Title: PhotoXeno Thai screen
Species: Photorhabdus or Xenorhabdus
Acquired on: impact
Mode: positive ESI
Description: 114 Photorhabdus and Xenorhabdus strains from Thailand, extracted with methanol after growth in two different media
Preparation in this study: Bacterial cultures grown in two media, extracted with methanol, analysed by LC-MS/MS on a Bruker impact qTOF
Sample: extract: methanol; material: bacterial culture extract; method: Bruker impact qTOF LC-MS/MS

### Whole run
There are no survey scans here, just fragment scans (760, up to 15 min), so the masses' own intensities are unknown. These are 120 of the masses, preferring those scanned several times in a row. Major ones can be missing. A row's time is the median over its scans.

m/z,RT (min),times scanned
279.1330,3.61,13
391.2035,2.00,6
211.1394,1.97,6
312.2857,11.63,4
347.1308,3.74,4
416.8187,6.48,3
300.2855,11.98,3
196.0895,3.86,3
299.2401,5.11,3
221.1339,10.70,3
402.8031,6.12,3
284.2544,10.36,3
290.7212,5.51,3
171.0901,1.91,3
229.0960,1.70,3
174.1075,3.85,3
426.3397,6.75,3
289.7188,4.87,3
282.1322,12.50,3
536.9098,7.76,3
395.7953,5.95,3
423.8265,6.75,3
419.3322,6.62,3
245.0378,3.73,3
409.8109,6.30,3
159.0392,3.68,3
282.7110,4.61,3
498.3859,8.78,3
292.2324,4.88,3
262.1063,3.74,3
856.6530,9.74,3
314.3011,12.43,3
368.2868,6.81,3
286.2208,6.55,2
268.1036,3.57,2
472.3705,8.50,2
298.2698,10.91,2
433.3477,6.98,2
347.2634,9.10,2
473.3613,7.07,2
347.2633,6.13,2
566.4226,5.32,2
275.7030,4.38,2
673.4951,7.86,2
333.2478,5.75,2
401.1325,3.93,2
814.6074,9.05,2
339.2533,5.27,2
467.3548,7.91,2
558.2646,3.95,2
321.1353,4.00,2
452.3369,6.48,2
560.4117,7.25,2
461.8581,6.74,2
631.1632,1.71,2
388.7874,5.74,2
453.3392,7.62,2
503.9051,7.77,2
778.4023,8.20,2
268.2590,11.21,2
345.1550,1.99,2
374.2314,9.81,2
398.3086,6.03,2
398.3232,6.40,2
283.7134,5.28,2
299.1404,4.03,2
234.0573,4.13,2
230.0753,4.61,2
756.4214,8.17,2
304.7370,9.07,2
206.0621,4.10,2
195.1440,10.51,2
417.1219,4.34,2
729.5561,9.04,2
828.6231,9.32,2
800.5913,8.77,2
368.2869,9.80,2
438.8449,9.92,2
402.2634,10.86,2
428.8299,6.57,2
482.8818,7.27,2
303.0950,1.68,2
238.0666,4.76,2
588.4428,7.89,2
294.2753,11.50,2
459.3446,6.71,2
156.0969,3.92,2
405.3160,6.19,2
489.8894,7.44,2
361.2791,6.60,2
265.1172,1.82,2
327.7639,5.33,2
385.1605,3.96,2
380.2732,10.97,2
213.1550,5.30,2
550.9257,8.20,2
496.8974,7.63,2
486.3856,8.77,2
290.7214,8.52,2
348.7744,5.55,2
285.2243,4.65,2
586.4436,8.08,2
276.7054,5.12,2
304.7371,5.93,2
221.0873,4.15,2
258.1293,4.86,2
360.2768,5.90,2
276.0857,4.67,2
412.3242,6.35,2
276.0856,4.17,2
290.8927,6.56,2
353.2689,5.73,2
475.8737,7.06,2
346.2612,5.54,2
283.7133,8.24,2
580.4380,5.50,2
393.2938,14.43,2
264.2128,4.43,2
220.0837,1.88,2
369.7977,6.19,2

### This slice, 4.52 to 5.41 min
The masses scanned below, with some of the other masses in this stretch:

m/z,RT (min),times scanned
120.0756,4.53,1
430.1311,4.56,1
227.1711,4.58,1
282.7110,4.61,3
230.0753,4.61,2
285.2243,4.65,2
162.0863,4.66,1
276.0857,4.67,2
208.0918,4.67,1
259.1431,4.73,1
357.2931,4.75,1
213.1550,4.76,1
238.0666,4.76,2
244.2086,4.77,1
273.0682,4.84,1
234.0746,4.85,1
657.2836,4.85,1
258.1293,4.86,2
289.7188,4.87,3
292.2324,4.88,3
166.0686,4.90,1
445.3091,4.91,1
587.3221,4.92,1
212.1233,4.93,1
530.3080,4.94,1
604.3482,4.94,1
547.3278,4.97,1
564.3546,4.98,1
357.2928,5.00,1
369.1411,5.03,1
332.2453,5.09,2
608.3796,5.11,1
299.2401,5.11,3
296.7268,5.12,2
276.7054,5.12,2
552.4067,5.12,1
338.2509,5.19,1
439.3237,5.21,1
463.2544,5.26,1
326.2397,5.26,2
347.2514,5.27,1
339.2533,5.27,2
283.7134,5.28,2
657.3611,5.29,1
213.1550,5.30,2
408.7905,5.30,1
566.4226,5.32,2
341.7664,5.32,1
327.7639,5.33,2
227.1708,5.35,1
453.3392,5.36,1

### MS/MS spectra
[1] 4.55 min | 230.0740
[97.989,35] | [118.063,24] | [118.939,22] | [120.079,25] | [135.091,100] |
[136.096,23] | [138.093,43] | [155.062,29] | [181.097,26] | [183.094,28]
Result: Not annotated.

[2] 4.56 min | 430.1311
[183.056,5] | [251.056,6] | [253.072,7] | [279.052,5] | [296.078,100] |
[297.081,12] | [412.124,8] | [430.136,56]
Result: Likely O=c1[nH]c(=O)c2nc(-c3c[nH]c4ccccc34)c(=O)n(CC(O)C(O)C(O)CO)c2[nH]1 (C19H19N5O7, [M+H]+). Likely class: Pteridines and derivatives.
Structure candidates for C19H19N5O7 [M+H]+, most likely first:
- 74% O=c1[nH]c(=O)c2nc(-c3c[nH]c4ccccc34)c(=O)n(CC(O)C(O)C(O)CO)c2[nH]1
- 26% not listed
Peak assignments:
- 183.056: C11H7N2O+
- 412.124: C19H18N5O6+ (H2O lost)
- 430.136: C19H20N5O7+ precursor

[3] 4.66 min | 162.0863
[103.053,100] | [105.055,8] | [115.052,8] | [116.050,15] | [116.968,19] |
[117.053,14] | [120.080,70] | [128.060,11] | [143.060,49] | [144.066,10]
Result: Low-mass fragments fit 117.053 C5H9O3+.

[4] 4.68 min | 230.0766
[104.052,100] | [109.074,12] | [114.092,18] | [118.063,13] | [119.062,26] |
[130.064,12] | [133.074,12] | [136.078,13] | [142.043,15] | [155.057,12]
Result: Formula candidates: C9H16N3S2+ 0.08.

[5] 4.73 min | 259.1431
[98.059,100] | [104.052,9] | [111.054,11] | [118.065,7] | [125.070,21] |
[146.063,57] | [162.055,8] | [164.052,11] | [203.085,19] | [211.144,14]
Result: Formula candidates: C12H23N2O2S+ 0.09.

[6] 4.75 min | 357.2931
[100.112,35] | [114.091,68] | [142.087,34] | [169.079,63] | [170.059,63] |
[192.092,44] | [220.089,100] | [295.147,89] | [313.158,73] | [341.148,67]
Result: Low-mass fragments fit 100.112 C6H14N+.

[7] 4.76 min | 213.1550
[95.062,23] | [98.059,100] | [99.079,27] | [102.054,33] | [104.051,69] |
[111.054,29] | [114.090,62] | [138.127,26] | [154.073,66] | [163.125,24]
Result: No annotation.

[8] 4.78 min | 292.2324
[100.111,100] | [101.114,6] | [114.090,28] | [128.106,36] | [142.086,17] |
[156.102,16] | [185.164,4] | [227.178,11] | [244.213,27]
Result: Low-mass fragments fit 100.111 C6H14N+.

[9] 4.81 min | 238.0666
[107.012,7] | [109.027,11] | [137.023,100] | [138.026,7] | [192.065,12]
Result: Ion C11H12NO5+, likely [M+H]+ of C11H11NO5; structure open. Likely class: Carboxylic acids and derivatives.
Structure candidates for C11H11NO5 [M+H]+, most likely first:
- 19% CC1OC(c2cccc(O)c2O)=NC1C(=O)O
- 81% not listed
Peak assignments:
- 109.027: C6H5O2+
- 137.023: C7H5O3+
- 192.065: C10H10NO3+ (CH2O2 lost)

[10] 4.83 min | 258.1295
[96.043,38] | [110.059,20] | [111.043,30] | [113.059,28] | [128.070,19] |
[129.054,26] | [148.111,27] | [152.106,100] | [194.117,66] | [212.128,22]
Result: Ion C12H20NO5+, likely [M+H]+ of C12H19NO5; structure open.
Peak assignments:
- 96.043: C5H6NO+
- 110.059: C6H8NO+
- 111.043: C6H7O2+
- 113.059: C6H9O2+
- 128.070: C6H10NO2+
- 129.054: C6H9O3+
- 148.111: C10H14N+
- 152.106: C9H14NO+
- 194.117: C11H16NO2+ (CH2O2 + H2O lost)
- 212.128: C11H18NO3+ (CH2O2 lost)

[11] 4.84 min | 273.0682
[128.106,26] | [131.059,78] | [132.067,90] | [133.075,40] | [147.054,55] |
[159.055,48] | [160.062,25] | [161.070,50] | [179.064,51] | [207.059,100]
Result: Ion formula probably C14H13N2O2S+.
Peak assignments:
- 131.059: C8H7N2+
- 133.075: C8H9N2+
- 147.054: C8H7N2O+
- 159.055: C9H7N2O+
- 161.070: C9H9N2O+
- 207.059: C10H11N2OS+ (C4H2O lost)

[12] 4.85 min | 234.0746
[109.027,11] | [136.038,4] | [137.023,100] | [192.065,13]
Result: Ion formula probably C12H12NO4+.
Peak assignments:
- 109.027: C6H5O2+
- 136.038: C7H6NO2+ (C5H6O2 lost)
- 137.023: C7H5O3+ (C5H7NO lost)
- 192.065: C10H10NO3+ (C2H2O lost)

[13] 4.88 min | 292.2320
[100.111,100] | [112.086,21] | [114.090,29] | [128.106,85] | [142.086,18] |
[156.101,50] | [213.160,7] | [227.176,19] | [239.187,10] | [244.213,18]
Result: Low-mass fragments fit 100.111 C6H14N+.

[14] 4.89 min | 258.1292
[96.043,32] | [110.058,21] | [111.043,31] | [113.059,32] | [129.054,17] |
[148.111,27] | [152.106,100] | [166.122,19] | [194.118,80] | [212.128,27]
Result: Ion C12H20NO5+, likely [M+H]+ of C12H19NO5; structure open.
Peak assignments:
- 96.043: C5H6NO+
- 110.058: C6H8NO+
- 111.043: C6H7O2+
- 113.059: C6H9O2+
- 129.054: C6H9O3+
- 148.111: C10H14N+
- 152.106: C9H14NO+
- 166.122: C10H16NO+ (C2H4O4 lost)
- 194.118: C11H16NO2+ (CH2O2 + H2O lost)
- 212.128: C11H18NO3+ (CH2O2 lost)

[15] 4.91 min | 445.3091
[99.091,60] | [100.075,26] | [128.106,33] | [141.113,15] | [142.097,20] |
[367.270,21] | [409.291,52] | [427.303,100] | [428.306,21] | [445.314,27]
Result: Composition C20H41N6O5+; not identified further. Another ion of the same compound would help confirm this.
Peak assignments:
- 99.091: C5H11N2+
- 100.075: C5H10NO+
- 128.106: C7H14NO+
- 141.113: C6H13N4+
- 142.097: C6H12N3O+
- 367.270: C19H35N4O3+ (CH6N2O2 lost)
- 409.291: C20H37N6O3+ (2 H2O lost)
- 427.303: C20H39N6O4+ (H2O lost)
- 445.314: C20H41N6O5+ precursor

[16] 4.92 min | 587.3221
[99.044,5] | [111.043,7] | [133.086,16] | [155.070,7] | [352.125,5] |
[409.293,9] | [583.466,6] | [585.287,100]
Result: Ion formula probably C26H51O14+. A better scan would help confirm this. Some main peaks are unassigned, so the spectrum may be mixed.

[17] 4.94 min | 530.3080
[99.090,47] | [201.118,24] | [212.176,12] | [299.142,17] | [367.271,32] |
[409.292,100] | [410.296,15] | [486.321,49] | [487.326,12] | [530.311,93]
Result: Losses from the precursor: CO2 to 486.321. Low-mass fragments fit 99.090 C5H11N2+.

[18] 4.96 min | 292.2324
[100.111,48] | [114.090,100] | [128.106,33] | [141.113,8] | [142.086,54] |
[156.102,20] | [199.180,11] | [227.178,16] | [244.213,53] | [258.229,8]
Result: Low-mass fragments fit 100.111 C6H14N+.

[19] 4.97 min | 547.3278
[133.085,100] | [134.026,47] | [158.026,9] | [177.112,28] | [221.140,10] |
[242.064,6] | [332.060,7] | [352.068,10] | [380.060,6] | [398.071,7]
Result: Likely dodecaethylene glycol, OCCOCCOCCOCCOCCOCCOCCOCCOCCOCCOCCOCCO (C24H50O13, [M+H]+). Likely class: Organooxygen compounds.
Structure candidates for C24H50O13 [M+H]+, most likely first:
- 83% dodecaethylene glycol, OCCOCCOCCOCCOCCOCCOCCOCCOCCOCCOCCOCCO
- 17% not listed
Peak assignments:
- 133.085: C6H13O3+ (piece *CCOCCOCCO)
- 177.112: C8H17O4+ (piece *CCOCCOCCOCCO)
- 221.140: C10H21O5+ (piece *CCOCCOCCOCCOCCO)

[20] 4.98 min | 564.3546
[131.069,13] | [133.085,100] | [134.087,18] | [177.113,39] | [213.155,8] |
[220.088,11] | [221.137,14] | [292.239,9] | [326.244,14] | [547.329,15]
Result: Elutes with scan 19, and the two masses fit one molecule, C24H50O13, as [M+H]+ there and [M+NH4]+ here. Likely dodecaethylene glycol, OCCOCCOCCOCCOCCOCCOCCOCCOCCOCCOCCOCCO (C24H50O13, [M+NH4]+). Likely class: Organooxygen compounds.
Structure candidates for C24H50O13 [M+NH4]+, most likely first:
- 83% dodecaethylene glycol, OCCOCCOCCOCCOCCOCCOCCOCCOCCOCCOCCOCCO
- 17% not listed
Peak assignments:
- 131.069: C6H11O3+
- 133.085: C6H13O3+ (piece *CCOCCOCCO)
- 177.113: C8H17O4+ (piece *CCOCCOCCOCCO)
- 221.137: C10H21O5+ (piece *CCOCCOCCOCCOCCO)
- 547.329: C24H51O13+ (NH3 lost)

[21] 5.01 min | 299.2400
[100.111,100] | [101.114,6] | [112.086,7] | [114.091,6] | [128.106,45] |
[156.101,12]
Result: Low-mass fragments fit 100.111 C6H14N+. Formula candidates: C15H31N4O2+ 0.09.

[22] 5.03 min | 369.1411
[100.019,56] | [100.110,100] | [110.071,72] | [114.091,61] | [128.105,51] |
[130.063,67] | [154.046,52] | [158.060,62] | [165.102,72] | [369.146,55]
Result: Low-mass fragments fit 100.110 C6H14N+.

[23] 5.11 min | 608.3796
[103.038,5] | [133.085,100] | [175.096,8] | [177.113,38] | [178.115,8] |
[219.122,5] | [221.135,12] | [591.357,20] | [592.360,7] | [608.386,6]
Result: Likely HO-PEG13-OH, OCCOCCOCCOCCOCCOCCOCCOCCOCCOCCOCCOCCOCCO (C26H54O14, [M+NH4]+). Likely class: Organooxygen compounds.
Structure candidates for C26H54O14 [M+NH4]+, most likely first:
- 72% HO-PEG13-OH, OCCOCCOCCOCCOCCOCCOCCOCCOCCOCCOCCOCCOCCO
- 28% not listed
Peak assignments:
- 103.038: C4H7O3+
- 133.085: C6H13O3+ (piece *CCOCCOCCO)
- 175.096: C8H15O4+
- 177.113: C8H17O4+ (piece *CCOCCOCCOCCO)
- 219.122: C10H19O5+
- 221.135: C10H21O5+ (piece *CCOCCOCCOCCOCCO)
- 591.357: C26H55O14+ (NH3 lost)
- 608.386: C26H58NO14+ precursor

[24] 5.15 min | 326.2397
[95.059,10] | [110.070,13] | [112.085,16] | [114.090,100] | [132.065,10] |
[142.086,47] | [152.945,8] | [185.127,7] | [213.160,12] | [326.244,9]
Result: Formula candidates: C17H32N3O3+ 0.10.

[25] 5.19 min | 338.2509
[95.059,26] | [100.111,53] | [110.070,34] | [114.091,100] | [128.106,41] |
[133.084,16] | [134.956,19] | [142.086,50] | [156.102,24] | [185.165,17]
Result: Low-mass fragments fit 100.111 C6H14N+. Formula candidates: C16H36NO6+ 0.36.

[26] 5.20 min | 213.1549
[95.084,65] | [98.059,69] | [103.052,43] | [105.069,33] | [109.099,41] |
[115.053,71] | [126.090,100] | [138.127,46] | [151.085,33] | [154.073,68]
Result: No annotation.

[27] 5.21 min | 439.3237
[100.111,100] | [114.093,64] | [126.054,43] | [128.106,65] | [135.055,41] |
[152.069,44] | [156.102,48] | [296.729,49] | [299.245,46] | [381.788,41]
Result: Low-mass fragments fit 100.111 C6H14N+.

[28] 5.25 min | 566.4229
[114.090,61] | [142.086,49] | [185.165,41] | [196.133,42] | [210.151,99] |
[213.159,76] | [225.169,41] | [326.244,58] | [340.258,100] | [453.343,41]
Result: No confident match or formula.

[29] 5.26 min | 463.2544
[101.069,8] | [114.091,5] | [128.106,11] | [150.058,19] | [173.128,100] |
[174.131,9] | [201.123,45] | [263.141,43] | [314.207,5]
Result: Ion C20H39N4O6S+, likely [M+H]+ of C20H38N4O6S; structure open. Likely class: Carboxylic acids and derivatives.
Structure candidates for C20H38N4O6S [M+H]+, most likely first:
- 15% CSCCC(NC(=O)C(CC(C)C)NC(=O)C(NC(=O)C(N)C(C)O)C(C)C)C(=O)O (in silico)
- 5% CCC(C)C(NC(=O)C(NC(=O)C(N)C(C)O)C(C)C)C(=O)NC(CCSC)C(=O)O (in silico)
- 80% not listed
Peak assignments:
- 101.069: C4H9N2O+
- 114.091: C6H12NO+
- 128.106: C7H14NO+
- 150.058: C5H12NO2S+
- 173.128: C8H17N2O2+
- 201.123: C9H17N2O3+
- 263.141: C11H23N2O3S+
- 314.207: C15H28N3O4+

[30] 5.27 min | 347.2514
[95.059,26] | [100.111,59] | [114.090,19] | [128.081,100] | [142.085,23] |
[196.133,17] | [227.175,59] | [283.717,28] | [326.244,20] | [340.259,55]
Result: Low-mass fragments fit 100.111 C6H14N+. Formula candidates: C17H35N2O5+ 0.10.

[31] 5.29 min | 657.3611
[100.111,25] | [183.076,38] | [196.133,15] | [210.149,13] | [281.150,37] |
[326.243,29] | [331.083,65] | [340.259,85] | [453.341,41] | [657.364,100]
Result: Tentatively HO-PEG14-OH, OCCOCCOCCOCCOCCOCCOCCOCCOCCOCCOCCOCCOCCOCCO (C28H58O15, [M+Na]+). Another ion of the same compound would help confirm this.
Peak assignments:
- 453.341: C23H49O8+
- 657.364: C28H58NaO15+ precursor

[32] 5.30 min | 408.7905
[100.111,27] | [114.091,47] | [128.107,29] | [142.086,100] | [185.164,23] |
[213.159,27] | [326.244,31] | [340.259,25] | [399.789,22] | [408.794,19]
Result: Low-mass fragments fit 100.111 C6H14N+.

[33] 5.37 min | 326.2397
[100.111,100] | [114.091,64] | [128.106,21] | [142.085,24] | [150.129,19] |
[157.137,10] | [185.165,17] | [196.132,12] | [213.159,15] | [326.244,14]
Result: Low-mass fragments fit 100.111 C6H14N+. Formula candidates: C17H32N3O3+ 0.09.

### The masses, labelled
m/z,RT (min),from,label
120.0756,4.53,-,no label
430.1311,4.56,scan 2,"likely O=c1[nH]c(=O)c2nc(-c3c[nH]c4ccccc34)c(=O)n(CC(O)C(O)C(O)CO)c2[nH]1, C19H19N5O7 [M+H]+"
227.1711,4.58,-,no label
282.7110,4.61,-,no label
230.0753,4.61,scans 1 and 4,no label
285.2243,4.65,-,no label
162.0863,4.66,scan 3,no label
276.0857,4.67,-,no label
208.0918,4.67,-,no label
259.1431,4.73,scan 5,no label
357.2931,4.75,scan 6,no label
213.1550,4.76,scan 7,no label
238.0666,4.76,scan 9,probably C11H11NO5 [M+H]+
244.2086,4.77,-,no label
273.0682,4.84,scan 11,tentatively C14H13N2O2S+
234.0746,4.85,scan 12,tentatively C12H12NO4+
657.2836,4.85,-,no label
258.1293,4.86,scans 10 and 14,probably C12H19NO5 [M+H]+
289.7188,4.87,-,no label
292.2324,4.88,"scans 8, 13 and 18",no label
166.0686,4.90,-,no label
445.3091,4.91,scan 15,probably C20H41N6O5+
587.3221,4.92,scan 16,tentatively C26H51O14+ (the spectrum may be mixed)
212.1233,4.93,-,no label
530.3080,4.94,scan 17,no label
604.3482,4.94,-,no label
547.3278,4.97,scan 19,"likely dodecaethylene glycol, C24H50O13 [M+H]+, usually a lab contaminant"
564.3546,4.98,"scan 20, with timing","probably [M+NH4]+ of the molecule that gives 547.3278 (likely dodecaethylene glycol), usually a lab contaminant"
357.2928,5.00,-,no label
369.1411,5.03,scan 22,no label
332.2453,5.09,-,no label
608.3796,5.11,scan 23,"likely HO-PEG13-OH, C26H54O14 [M+NH4]+, usually a lab contaminant"
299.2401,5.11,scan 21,no label
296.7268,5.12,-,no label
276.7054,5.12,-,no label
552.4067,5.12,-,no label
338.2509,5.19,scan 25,no label
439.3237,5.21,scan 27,no label
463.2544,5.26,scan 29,probably C20H38N4O6S [M+H]+
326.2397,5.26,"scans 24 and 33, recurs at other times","no label (perhaps background, or a peak's tail)"
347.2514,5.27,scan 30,no label
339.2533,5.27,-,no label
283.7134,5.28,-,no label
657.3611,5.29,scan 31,"tentatively HO-PEG14-OH, C28H58O15 [M+Na]+, usually a lab contaminant"
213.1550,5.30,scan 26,no label
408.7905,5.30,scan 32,no label
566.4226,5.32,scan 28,no label
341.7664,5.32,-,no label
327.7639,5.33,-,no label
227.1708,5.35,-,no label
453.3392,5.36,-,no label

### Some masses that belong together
- At 4.97 min, 2 masses probably come from one molecule, likely dodecaethylene glycol (C24H50O13), usually a lab contaminant: 547.3278 [M+H]+ and 564.3546 [M+NH4]+.